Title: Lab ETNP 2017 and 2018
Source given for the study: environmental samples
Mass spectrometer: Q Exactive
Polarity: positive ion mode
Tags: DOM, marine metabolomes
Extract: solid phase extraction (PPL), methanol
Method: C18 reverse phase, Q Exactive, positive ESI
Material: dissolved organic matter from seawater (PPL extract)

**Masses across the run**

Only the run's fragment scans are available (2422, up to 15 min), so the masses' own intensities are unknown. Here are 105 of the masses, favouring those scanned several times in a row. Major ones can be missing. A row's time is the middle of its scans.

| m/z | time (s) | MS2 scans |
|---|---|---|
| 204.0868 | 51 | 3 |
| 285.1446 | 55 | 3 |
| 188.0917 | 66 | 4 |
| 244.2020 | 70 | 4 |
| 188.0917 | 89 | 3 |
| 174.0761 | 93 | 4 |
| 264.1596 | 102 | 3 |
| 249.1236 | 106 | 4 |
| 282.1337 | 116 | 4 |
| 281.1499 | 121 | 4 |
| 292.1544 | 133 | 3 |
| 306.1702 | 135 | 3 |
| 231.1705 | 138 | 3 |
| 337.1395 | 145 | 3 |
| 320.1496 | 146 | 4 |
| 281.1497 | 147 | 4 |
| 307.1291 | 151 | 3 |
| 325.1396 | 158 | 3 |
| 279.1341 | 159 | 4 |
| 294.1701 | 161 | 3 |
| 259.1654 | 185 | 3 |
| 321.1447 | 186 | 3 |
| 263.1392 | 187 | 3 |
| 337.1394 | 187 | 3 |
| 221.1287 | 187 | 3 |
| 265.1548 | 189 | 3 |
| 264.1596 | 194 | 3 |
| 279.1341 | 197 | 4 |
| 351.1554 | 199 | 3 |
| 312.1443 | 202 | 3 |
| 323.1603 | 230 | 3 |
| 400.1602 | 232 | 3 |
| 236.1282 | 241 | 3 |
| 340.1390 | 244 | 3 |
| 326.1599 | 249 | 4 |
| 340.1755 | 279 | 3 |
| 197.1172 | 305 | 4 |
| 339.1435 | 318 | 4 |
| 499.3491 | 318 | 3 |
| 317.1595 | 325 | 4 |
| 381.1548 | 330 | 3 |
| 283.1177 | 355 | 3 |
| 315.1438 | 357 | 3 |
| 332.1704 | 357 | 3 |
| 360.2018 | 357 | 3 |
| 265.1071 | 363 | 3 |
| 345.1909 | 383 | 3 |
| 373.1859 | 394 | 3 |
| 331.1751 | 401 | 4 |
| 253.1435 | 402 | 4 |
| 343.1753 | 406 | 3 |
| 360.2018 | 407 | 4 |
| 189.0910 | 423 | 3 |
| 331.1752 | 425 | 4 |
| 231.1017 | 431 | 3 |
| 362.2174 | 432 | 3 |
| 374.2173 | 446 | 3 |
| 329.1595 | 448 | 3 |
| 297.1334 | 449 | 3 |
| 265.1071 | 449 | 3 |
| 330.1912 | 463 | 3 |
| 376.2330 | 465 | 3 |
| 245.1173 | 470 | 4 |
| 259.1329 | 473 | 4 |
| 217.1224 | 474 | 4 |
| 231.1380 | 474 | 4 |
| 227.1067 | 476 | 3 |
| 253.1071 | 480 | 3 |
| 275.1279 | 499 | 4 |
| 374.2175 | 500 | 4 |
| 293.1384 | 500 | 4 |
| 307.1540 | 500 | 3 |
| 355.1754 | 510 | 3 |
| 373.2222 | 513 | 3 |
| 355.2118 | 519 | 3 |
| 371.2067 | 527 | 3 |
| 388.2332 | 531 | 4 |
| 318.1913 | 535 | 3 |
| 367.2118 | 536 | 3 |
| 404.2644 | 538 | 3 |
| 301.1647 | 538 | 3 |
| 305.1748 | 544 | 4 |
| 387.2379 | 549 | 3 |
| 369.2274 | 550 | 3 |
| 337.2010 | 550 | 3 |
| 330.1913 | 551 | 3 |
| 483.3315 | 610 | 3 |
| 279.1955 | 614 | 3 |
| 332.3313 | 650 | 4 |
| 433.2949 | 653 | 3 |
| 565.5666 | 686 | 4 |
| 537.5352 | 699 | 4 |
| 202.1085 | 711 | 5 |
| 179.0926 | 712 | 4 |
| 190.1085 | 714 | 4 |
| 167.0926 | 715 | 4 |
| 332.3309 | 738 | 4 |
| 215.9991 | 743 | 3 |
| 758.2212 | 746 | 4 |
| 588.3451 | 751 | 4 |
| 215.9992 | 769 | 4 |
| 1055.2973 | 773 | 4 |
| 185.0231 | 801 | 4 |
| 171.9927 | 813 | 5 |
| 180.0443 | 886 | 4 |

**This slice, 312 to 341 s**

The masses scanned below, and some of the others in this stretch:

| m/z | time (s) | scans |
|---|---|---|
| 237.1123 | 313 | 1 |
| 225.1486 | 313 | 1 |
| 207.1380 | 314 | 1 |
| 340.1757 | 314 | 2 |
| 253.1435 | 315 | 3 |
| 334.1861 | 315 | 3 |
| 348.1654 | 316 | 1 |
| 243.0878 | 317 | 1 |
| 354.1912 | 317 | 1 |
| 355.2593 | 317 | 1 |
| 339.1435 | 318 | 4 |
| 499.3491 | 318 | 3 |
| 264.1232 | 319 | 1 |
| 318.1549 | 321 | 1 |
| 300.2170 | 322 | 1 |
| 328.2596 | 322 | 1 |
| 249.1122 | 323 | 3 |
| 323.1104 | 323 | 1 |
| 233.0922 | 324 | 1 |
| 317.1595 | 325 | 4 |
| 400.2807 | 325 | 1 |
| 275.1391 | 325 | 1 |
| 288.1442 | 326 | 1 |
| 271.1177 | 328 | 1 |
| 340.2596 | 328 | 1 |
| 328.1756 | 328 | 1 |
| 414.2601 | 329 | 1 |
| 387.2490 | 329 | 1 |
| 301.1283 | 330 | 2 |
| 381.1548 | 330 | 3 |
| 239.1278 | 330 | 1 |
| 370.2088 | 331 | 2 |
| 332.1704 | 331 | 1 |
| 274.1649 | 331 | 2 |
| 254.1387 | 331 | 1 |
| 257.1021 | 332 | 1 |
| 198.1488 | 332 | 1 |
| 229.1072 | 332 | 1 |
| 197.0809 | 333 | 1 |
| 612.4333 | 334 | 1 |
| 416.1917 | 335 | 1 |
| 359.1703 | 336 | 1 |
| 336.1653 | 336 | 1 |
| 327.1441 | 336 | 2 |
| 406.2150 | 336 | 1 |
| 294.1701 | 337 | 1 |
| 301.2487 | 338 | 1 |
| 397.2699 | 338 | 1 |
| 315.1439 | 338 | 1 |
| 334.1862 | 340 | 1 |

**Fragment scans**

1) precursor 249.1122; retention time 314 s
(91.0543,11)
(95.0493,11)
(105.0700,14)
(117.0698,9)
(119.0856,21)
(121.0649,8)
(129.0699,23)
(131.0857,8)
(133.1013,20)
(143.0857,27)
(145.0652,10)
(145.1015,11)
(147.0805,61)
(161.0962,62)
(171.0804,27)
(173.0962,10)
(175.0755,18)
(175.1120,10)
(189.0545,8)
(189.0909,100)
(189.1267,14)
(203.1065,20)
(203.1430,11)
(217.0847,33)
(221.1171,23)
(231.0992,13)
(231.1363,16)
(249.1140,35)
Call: Composition C14H17O4+; not identified further. (p = 1.00).
Fragment ions:
91.0543 = C7H7+
95.0493 = C6H7O+
105.0700 = C8H9+
117.0698 = C9H9+
119.0856 = C9H11+
121.0649 = C8H9O+
129.0699 = C10H9+
131.0857 = C10H11+
133.1013 = C10H13+
143.0857 = C11H11+
145.0652 = C10H9O+
145.1015 = C11H13+
147.0805 = C10H11O+
161.0962 = C11H13O+
171.0804 = C12H11O+
173.0962 = C12H13O+
175.0755 = C11H11O2+
175.1120 = C12H15O+
189.0545 = C11H9O3+
189.0909 = C12H13O2+
203.1065 = C13H15O2+
221.1171 = C13H17O3+
249.1140 = C14H17O4+ precursor

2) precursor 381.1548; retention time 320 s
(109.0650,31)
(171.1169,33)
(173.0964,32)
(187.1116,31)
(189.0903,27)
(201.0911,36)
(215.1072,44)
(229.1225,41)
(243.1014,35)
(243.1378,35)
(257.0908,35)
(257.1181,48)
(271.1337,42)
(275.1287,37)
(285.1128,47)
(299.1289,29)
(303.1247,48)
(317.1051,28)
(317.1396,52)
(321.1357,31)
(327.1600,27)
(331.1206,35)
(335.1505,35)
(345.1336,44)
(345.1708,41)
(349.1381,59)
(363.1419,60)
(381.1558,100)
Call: Ion C19H25O8+, likely [M+H]+ of C19H24O8; structure open. (p = 0.91).
Fragment ions:
109.0650 = C7H9O+
171.1169 = C13H15+
173.0964 = C12H13O+
187.1116 = C13H15O+
189.0903 = C12H13O2+
201.0911 = C13H13O2+
215.1072 = C14H15O2+
229.1225 = C15H17O2+
243.1014 = C15H15O3+
243.1378 = C16H19O2+
257.1181 = C16H17O3+
271.1337 = C17H19O3+
275.1287 = C16H19O4+
285.1128 = C17H17O4+
345.1336 = C19H21O6+
381.1558 = C19H25O8+ precursor

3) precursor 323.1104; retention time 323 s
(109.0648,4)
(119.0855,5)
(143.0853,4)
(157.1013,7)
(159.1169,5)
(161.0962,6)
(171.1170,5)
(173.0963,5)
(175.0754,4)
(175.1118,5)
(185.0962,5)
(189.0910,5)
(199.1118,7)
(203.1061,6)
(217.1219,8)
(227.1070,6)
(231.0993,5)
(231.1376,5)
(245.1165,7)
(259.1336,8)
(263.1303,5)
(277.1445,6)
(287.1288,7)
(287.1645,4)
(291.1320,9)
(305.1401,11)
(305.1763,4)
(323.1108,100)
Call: Composition C14H20NaO7+; not identified further. This ion alone may not settle the call. (p = 0.91).
Fragment ions:
109.0648 = C7H9O+
119.0855 = C9H11+
143.0853 = C11H11+
157.1013 = C12H13+
159.1169 = C12H15+
161.0962 = C11H13O+
171.1170 = C13H15+
173.0963 = C12H13O+
175.0754 = C11H11O2+
175.1118 = C12H15O+
185.0962 = C13H13O+
189.0910 = C12H13O2+
203.1061 = C13H15O2+
231.0993 = C12H16NaO3+
323.1108 = C14H20NaO7+ precursor

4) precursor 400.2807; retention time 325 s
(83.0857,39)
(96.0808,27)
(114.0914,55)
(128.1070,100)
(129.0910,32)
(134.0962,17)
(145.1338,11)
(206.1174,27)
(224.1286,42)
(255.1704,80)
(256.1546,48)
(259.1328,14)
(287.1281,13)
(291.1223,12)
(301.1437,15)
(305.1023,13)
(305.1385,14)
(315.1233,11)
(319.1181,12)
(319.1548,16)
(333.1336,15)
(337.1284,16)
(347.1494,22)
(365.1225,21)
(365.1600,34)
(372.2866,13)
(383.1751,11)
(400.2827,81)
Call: Ion formula probably C20H38N3O5+. This ion alone may not settle the call. (p = 0.58).
Fragment ions:
83.0857 = C6H11+
96.0808 = C6H10N+
114.0914 = C6H12NO+
128.1070 = C7H14NO+
129.0910 = C7H13O2+
134.0962 = C9H12N+
145.1338 = C7H17N2O+
206.1174 = C12H16NO2+
224.1286 = C12H18NO3+
255.1704 = C13H23N2O3+
256.1546 = C13H22NO4+
372.2866 = C19H38N3O4+
400.2827 = C20H38N3O5+ precursor

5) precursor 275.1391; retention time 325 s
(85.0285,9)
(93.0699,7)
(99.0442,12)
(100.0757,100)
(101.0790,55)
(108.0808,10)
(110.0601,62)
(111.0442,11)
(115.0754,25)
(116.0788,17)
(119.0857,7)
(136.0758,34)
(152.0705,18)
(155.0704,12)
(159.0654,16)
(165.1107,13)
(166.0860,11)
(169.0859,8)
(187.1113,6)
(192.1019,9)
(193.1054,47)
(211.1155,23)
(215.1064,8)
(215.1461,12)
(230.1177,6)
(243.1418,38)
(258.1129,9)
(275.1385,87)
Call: Composition C15H19N2O3+; not identified further. This scan alone may not settle the call. (p = 0.92).
Fragment ions:
85.0285 = C4H5O2+
93.0699 = C7H9+
99.0442 = C5H7O2+
100.0757 = C5H10NO+
108.0808 = C7H10N+
110.0601 = C6H8NO+
111.0442 = C6H7O2+
115.0754 = C6H11O2+
119.0857 = C9H11+
136.0758 = C8H10NO+
152.0705 = C8H10NO2+
155.0704 = C8H11O3+
166.0860 = C9H12NO2+
169.0859 = C9H13O3+
187.1113 = C13H15O+
192.1019 = C11H14NO2+
215.1064 = C14H15O2+
230.1177 = C14H16NO2+
258.1129 = C15H16NO3+
275.1385 = C15H19N2O3+ precursor

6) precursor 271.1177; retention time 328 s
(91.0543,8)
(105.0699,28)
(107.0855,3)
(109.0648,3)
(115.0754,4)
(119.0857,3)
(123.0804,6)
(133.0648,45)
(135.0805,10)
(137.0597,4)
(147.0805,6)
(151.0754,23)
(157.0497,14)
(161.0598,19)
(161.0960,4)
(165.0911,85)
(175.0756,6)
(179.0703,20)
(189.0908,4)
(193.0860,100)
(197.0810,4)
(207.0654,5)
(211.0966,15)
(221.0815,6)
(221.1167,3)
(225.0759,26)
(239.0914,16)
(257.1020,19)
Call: Composition C13H19O6+; not identified further. (p = 1.00).
Fragment ions:
91.0543 = C7H7+
105.0699 = C8H9+
123.0804 = C8H11O+
133.0648 = C9H9O+
135.0805 = C9H11O+
137.0597 = C8H9O2+
147.0805 = C10H11O+
151.0754 = C9H11O2+
157.0497 = C7H9O4+
161.0598 = C10H9O2+
161.0960 = C11H13O+
165.0911 = C10H13O2+
175.0756 = C11H11O2+
179.0703 = C10H11O3+
189.0908 = C12H13O2+
193.0860 = C11H13O3+
207.0654 = C11H11O4+
211.0966 = C11H15O4+
221.0815 = C12H13O4+
225.0759 = C11H13O5+
239.0914 = C12H15O5+
257.1020 = C12H17O6+

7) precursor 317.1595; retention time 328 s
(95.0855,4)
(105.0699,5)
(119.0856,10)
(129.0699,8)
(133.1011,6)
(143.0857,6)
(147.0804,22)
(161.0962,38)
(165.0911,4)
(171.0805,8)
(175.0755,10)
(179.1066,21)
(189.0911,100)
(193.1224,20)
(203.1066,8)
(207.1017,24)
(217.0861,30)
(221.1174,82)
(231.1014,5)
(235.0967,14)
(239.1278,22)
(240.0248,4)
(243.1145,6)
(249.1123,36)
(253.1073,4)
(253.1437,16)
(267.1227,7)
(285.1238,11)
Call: Ion C15H25O7+, likely [M+H]+ of C15H24O7; structure open. (p = 0.99).
Fragment ions:
105.0699 = C8H9+
119.0856 = C9H11+
129.0699 = C10H9+
133.1011 = C10H13+
143.0857 = C11H11+
147.0804 = C10H11O+
161.0962 = C11H13O+
171.0805 = C12H11O+
179.1066 = C11H15O2+
189.0911 = C12H13O2+
193.1224 = C12H17O2+
203.1066 = C13H15O2+
207.1017 = C12H15O3+
217.0861 = C13H13O3+
221.1174 = C13H17O3+
231.1014 = C14H15O3+
235.0967 = C13H15O4+
239.1278 = C13H19O4+
249.1123 = C14H17O4+
253.1073 = C13H17O5+
253.1437 = C14H21O4+
267.1227 = C14H19O5+

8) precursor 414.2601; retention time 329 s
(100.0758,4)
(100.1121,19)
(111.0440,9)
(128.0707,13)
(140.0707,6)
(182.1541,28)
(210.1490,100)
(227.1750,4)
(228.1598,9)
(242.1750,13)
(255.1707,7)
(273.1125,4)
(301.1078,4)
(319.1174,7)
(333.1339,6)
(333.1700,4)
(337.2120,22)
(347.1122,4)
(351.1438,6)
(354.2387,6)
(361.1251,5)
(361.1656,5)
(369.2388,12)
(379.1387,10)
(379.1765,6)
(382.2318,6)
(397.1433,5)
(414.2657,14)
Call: Ion C20H36N3O6+, likely [M+H]+ of C20H35N3O6; structure open. (p = 0.91).
Fragment ions:
100.1121 = C6H14N+
111.0440 = C6H7O2+
128.0707 = C6H10NO2+
140.0707 = C7H10NO2+
182.1541 = C11H20NO+
210.1490 = C12H20NO2+
227.1750 = C12H23N2O2+
228.1598 = C12H22NO3+
242.1750 = C13H24NO3+
255.1707 = C13H23N2O3+
337.2120 = C18H29N2O4+
354.2387 = C18H32N3O4+
369.2388 = C19H33N2O5+

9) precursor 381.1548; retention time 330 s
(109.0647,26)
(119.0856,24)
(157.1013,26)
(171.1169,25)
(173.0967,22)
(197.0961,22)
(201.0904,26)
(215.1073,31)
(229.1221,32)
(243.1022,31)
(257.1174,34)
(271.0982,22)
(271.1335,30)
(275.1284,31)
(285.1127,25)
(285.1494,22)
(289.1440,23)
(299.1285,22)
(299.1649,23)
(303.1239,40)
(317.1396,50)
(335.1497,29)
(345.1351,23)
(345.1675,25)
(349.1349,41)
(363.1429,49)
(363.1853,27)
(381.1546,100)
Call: Ion formula probably C19H25O8+. (p = 0.84).
Fragment ions:
109.0647 = C7H9O+
119.0856 = C9H11+
157.1013 = C12H13+
171.1169 = C13H15+
173.0967 = C12H13O+
197.0961 = C14H13O+
201.0904 = C13H13O2+
215.1073 = C14H15O2+
229.1221 = C15H17O2+
243.1022 = C15H15O3+
257.1174 = C16H17O3+
271.1335 = C17H19O3+
275.1284 = C16H19O4+
285.1127 = C17H17O4+
285.1494 = C18H21O3+
289.1440 = C17H21O4+
299.1285 = C18H19O4+
335.1497 = C18H23O6+
363.1429 = C19H23O7+
381.1546 = C19H25O8+ precursor

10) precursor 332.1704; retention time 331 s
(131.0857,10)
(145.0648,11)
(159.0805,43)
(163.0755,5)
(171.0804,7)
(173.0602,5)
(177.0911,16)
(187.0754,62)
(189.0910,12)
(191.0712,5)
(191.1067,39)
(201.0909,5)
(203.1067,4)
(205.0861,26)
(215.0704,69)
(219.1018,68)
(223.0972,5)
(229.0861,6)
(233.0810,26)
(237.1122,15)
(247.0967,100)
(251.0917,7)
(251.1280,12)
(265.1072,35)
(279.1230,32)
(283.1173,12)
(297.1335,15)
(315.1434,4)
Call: Ion C15H26NO7+, likely [M+NH4]+ of C15H22O7; structure open. (p = 1.00).
Fragment ions:
131.0857 = C10H11+
145.0648 = C10H9O+
159.0805 = C11H11O+
163.0755 = C10H11O2+
171.0804 = C12H11O+
173.0602 = C11H9O2+
177.0911 = C11H13O2+
187.0754 = C12H11O2+
189.0910 = C12H13O2+
191.1067 = C12H15O2+
201.0909 = C13H13O2+
205.0861 = C12H13O3+
215.0704 = C13H11O3+
219.1018 = C13H15O3+
223.0972 = C12H15O4+
229.0861 = C14H13O3+
233.0810 = C13H13O4+
237.1122 = C13H17O4+
247.0967 = C14H15O4+
251.0917 = C13H15O5+
251.1280 = C14H19O4+
265.1072 = C14H17O5+
279.1230 = C15H19O5+
283.1173 = C14H19O6+
297.1335 = C15H21O6+
315.1434 = C15H23O7+

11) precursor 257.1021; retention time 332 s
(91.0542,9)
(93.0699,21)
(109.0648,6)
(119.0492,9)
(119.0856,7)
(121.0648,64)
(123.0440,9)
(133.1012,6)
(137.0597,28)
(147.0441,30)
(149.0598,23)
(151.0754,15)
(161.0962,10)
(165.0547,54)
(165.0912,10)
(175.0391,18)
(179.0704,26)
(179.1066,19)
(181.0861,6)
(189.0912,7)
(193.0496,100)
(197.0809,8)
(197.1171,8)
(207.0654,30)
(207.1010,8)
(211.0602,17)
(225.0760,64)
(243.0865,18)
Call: Ion C12H17O6+, likely [M+H]+ of C12H16O6; structure open. (p = 0.99).
Fragment ions:
91.0542 = C7H7+
93.0699 = C7H9+
109.0648 = C7H9O+
119.0492 = C8H7O+
119.0856 = C9H11+
121.0648 = C8H9O+
123.0440 = C7H7O2+
133.1012 = C10H13+
137.0597 = C8H9O2+
147.0441 = C9H7O2+
149.0598 = C9H9O2+
151.0754 = C9H11O2+
161.0962 = C11H13O+
165.0547 = C9H9O3+
165.0912 = C10H13O2+
175.0391 = C10H7O3+
179.0704 = C10H11O3+
179.1066 = C11H15O2+
181.0861 = C10H13O3+
193.0496 = C10H9O4+
197.0809 = C10H13O4+
207.0654 = C11H11O4+
211.0602 = C10H11O5+
225.0760 = C11H13O5+
243.0865 = C11H15O6+

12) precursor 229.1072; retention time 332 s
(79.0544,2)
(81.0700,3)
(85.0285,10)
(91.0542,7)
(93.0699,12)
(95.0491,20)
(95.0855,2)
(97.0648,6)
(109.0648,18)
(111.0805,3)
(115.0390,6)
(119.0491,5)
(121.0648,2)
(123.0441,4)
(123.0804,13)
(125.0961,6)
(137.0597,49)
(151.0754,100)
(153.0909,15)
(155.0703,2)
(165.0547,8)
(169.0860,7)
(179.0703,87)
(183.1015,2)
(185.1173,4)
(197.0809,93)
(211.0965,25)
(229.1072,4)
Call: Ion C11H17O5+, likely [M+H]+ of C11H16O5; structure open. (p = 0.92).
Fragment ions:
85.0285 = C4H5O2+
91.0542 = C7H7+
93.0699 = C7H9+
95.0491 = C6H7O+
97.0648 = C6H9O+
109.0648 = C7H9O+
115.0390 = C5H7O3+
119.0491 = C8H7O+
123.0804 = C8H11O+
125.0961 = C8H13O+
137.0597 = C8H9O2+
151.0754 = C9H11O2+
153.0909 = C9H13O2+
165.0547 = C9H9O3+
169.0860 = C9H13O3+
179.0703 = C10H11O3+
197.0809 = C10H13O4+
211.0965 = C11H15O4+
229.1072 = C11H17O5+ precursor

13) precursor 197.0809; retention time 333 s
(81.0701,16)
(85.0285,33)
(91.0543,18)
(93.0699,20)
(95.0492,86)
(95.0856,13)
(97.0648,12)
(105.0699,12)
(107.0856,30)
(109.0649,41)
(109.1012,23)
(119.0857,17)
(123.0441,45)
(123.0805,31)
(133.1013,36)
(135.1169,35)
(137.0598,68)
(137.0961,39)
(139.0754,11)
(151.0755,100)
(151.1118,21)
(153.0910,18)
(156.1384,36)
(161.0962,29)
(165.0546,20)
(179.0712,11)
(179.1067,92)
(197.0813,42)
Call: Composition C10H13O4+; not identified further. (p = 1.00).
Fragment ions:
81.0701 = C6H9+
85.0285 = C4H5O2+
91.0543 = C7H7+
93.0699 = C7H9+
95.0492 = C6H7O+
95.0856 = C7H11+
97.0648 = C6H9O+
105.0699 = C8H9+
107.0856 = C8H11+
109.0649 = C7H9O+
109.1012 = C8H13+
119.0857 = C9H11+
123.0441 = C7H7O2+
123.0805 = C8H11O+
137.0598 = C8H9O2+
139.0754 = C8H11O2+
151.0755 = C9H11O2+
153.0910 = C9H13O2+
165.0546 = C9H9O3+
179.0712 = C10H11O3+
197.0813 = C10H13O4+ precursor

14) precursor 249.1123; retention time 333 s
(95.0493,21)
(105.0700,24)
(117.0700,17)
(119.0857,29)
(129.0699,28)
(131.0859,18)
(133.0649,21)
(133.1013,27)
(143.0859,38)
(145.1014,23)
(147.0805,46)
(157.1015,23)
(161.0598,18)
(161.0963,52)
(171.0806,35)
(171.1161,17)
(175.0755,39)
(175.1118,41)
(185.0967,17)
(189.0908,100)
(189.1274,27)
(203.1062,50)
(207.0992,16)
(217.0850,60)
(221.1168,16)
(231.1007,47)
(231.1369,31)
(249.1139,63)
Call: Mass differences fit H2O to 231.1007, CH4O to 217.0850, CH2O2 to 203.1062, C2H4O2 to 189.0908. Small ions: 157.1015 C12H13+, 145.1014 C11H13+, 143.0859 C11H11+, 133.1013 C10H13+, 131.0859 C10H11+, 129.0699 C10H9+, 119.0857 C9H11+, 117.0700 C9H9+, 105.0700 C8H9+, 95.0493 C6H7O+.

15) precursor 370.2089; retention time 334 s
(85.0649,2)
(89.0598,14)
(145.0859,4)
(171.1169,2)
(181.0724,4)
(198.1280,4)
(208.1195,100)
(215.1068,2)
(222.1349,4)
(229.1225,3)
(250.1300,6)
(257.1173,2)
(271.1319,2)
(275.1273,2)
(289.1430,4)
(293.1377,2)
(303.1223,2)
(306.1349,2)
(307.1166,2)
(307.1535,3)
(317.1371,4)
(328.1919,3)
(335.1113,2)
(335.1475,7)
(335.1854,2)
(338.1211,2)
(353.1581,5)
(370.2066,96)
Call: Small ions: 89.0598 C4H9O2+.

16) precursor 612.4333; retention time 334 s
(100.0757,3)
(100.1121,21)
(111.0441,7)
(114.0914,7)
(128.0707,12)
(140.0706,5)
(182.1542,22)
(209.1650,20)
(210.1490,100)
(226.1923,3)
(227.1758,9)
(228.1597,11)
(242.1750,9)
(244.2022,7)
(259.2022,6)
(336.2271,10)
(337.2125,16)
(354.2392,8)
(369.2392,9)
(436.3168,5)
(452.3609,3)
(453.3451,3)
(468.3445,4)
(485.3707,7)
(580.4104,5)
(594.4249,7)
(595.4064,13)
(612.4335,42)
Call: Ion C31H58N5O7+, likely [M+H]+ of C31H57N5O7; structure open. (p = 0.98).
Fragment ions:
100.1121 = C6H14N+
111.0441 = C6H7O2+
114.0914 = C6H12NO+
128.0707 = C6H10NO2+
140.0706 = C7H10NO2+
182.1542 = C11H20NO+
209.1650 = C12H21N2O+
210.1490 = C12H20NO2+
227.1758 = C12H23N2O2+
228.1597 = C12H22NO3+
242.1750 = C13H24NO3+
244.2022 = C12H26N3O2+
259.2022 = C13H27N2O3+
337.2125 = C18H29N2O4+
354.2392 = C18H32N3O4+
369.2392 = C19H33N2O5+
436.3168 = C24H42N3O4+
485.3707 = C25H49N4O5+
595.4064 = C31H55N4O7+
612.4335 = C31H58N5O7+ precursor

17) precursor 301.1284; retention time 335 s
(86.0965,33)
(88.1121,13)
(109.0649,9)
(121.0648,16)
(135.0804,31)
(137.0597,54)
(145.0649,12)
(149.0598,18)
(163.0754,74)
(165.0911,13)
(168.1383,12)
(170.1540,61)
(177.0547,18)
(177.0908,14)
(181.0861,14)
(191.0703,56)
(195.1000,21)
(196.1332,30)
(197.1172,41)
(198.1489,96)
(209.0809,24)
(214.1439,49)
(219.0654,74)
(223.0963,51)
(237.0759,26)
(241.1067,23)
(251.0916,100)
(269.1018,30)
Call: Mass differences fit CH4O to 269.1018, C2H4O2 to 241.1067, C6H12O6 to 121.0648. Small ions: 165.0911 C10H13O2+, 137.0597 C8H9O2+, 135.0804 C9H11O+, 121.0648 C8H9O+, 109.0649 C7H9O+, 88.1121 C5H14N+, 86.0965 C5H12N+. Often a marker: 86.0965 (leucine or isoleucine immonium); isomers are possible.

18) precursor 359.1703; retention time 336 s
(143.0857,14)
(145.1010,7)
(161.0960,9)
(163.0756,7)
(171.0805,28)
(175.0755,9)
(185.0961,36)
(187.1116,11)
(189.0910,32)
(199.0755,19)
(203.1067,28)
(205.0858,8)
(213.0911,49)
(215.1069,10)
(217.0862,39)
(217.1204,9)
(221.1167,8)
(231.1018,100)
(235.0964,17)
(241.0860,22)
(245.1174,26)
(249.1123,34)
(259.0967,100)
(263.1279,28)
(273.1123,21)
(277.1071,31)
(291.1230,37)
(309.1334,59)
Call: Ion C17H27O8+, likely [M+H]+ of C17H26O8; structure open. (p = 0.95).
Fragment ions:
143.0857 = C11H11+
145.1010 = C11H13+
161.0960 = C11H13O+
163.0756 = C10H11O2+
171.0805 = C12H11O+
175.0755 = C11H11O2+
185.0961 = C13H13O+
187.1116 = C13H15O+
189.0910 = C12H13O2+
213.0911 = C14H13O2+
215.1069 = C14H15O2+
221.1167 = C13H17O3+
231.1018 = C14H15O3+
241.0860 = C15H13O3+
245.1174 = C15H17O3+
249.1123 = C14H17O4+
259.0967 = C15H15O4+
263.1279 = C15H19O4+
273.1123 = C16H17O4+
277.1071 = C15H17O5+
291.1230 = C16H19O5+
309.1334 = C16H21O6+

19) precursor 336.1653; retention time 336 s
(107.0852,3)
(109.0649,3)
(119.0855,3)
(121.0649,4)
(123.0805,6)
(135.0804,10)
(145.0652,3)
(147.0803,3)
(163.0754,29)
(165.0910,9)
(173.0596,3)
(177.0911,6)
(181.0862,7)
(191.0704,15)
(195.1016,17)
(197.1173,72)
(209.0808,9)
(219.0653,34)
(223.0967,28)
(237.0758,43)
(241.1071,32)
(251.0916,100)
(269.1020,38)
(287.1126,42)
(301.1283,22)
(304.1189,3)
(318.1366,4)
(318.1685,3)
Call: Ion C14H26NO8+, likely [M+NH4]+ of C14H22O8; structure open. (p = 1.00).
Fragment ions:
121.0649 = C8H9O+
123.0805 = C8H11O+
135.0804 = C9H11O+
163.0754 = C10H11O2+
165.0910 = C10H13O2+
177.0911 = C11H13O2+
181.0862 = C10H13O3+
191.0704 = C11H11O3+
195.1016 = C11H15O3+
197.1173 = C11H17O3+
209.0808 = C11H13O4+
219.0653 = C12H11O4+
223.0967 = C12H15O4+
237.0758 = C12H13O5+
241.1071 = C12H17O5+
251.0916 = C13H15O5+
269.1020 = C13H17O6+
287.1126 = C13H19O7+
301.1283 = C14H21O7+

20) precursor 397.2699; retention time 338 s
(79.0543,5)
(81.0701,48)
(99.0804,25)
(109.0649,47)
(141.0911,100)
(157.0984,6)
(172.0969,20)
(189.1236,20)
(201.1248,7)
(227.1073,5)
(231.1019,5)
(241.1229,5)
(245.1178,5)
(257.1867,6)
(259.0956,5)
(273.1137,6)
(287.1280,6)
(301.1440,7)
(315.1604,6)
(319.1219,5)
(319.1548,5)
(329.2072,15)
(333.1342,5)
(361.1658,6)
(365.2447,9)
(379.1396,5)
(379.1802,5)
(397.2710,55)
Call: Ion C21H37N2O5+, likely [M+H]+ of C21H36N2O5; structure open. (p = 0.95).
Fragment ions:
79.0543 = C6H7+
81.0701 = C6H9+
99.0804 = C6H11O+
109.0649 = C7H9O+
141.0911 = C8H13O2+
172.0969 = C8H14NO3+
189.1236 = C8H17N2O3+
257.1867 = C13H25N2O3+
329.2072 = C16H29N2O5+
365.2447 = C20H33N2O4+
397.2710 = C21H37N2O5+ precursor

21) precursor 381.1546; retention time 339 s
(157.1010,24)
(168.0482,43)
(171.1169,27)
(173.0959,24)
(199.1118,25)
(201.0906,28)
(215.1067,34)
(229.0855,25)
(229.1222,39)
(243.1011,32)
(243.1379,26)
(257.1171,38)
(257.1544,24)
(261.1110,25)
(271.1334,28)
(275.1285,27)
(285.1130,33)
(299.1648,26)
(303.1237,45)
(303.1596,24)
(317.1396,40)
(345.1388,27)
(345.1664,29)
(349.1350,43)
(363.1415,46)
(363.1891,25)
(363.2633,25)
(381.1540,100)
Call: Ion C19H25O8+, likely [M+H]+ of C19H24O8; structure open. (p = 0.80).
Fragment ions:
157.1010 = C12H13+
171.1169 = C13H15+
173.0959 = C12H13O+
199.1118 = C14H15O+
201.0906 = C13H13O2+
215.1067 = C14H15O2+
229.0855 = C14H13O3+
229.1222 = C15H17O2+
243.1011 = C15H15O3+
243.1379 = C16H19O2+
257.1171 = C16H17O3+
257.1544 = C17H21O2+
271.1334 = C17H19O3+
275.1285 = C16H19O4+
285.1130 = C17H17O4+
303.1237 = C17H19O5+
303.1596 = C18H23O4+
381.1540 = C19H25O8+ precursor

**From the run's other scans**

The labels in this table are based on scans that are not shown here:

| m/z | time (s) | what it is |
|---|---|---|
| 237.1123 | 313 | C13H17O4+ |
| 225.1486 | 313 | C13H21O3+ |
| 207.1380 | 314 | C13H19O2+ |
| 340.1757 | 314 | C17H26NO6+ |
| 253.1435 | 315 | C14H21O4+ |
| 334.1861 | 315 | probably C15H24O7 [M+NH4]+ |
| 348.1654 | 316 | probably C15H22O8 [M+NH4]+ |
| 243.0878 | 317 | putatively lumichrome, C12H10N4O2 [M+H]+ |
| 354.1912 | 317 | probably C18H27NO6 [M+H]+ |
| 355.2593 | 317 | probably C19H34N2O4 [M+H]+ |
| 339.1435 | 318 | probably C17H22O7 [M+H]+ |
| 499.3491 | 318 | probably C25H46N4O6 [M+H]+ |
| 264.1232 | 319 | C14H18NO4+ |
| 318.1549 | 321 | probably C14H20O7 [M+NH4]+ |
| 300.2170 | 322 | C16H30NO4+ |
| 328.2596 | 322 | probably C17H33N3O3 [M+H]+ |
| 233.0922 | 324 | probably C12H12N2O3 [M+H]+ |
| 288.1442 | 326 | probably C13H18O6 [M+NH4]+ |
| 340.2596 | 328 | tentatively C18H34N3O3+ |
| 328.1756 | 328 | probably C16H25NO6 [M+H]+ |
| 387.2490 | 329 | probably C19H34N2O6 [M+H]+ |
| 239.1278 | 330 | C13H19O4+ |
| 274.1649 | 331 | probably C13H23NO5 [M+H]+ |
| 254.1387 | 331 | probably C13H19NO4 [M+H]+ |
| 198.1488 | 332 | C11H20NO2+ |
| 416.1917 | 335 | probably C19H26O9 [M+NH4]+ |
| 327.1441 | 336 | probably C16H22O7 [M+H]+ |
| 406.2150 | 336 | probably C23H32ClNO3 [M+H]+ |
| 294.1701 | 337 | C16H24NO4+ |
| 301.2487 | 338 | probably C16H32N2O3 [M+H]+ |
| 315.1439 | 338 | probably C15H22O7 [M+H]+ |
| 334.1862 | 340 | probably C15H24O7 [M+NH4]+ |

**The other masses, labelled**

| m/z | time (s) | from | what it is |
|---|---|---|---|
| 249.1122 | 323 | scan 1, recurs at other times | C14H17O4+ (perhaps background, or a peak's tail) |
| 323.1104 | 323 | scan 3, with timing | probably [M+Na]+ of the molecule that gives 318.1549 (C14H20O7) |
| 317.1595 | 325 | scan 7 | probably C15H24O7 [M+H]+ |
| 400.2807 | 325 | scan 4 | tentatively C20H38N3O5+ |
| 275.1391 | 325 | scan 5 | probably C15H19N2O3+ |
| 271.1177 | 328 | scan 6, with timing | probably [M+H]+ of the molecule that gives 288.1442 (C13H18O6) |
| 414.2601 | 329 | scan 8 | probably C20H35N3O6 [M+H]+ |
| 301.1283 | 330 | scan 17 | unlabelled |
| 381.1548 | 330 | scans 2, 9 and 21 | probably C19H24O8 [M+H]+ |
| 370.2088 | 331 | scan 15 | unlabelled |
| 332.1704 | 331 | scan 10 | probably C15H22O7 [M+NH4]+ |
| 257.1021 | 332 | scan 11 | probably C12H16O6 [M+H]+ |
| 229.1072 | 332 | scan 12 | probably C11H16O5 [M+H]+ |
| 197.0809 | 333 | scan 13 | C10H13O4+ |
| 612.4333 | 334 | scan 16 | probably C31H57N5O7 [M+H]+ |
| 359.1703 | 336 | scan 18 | probably C17H26O8 [M+H]+ |
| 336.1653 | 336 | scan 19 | probably C14H22O8 [M+NH4]+ |
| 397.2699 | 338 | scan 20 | probably C21H36N2O5 [M+H]+ |

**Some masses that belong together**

- At 321 s, 2 masses probably come from one molecule, C14H20O7: 318.1549 [M+NH4]+ and 323.1104 [M+Na]+.
- At 326 s, 2 masses probably come from one molecule, C13H18O6: 288.1442 [M+NH4]+ and 271.1177 [M+H]+.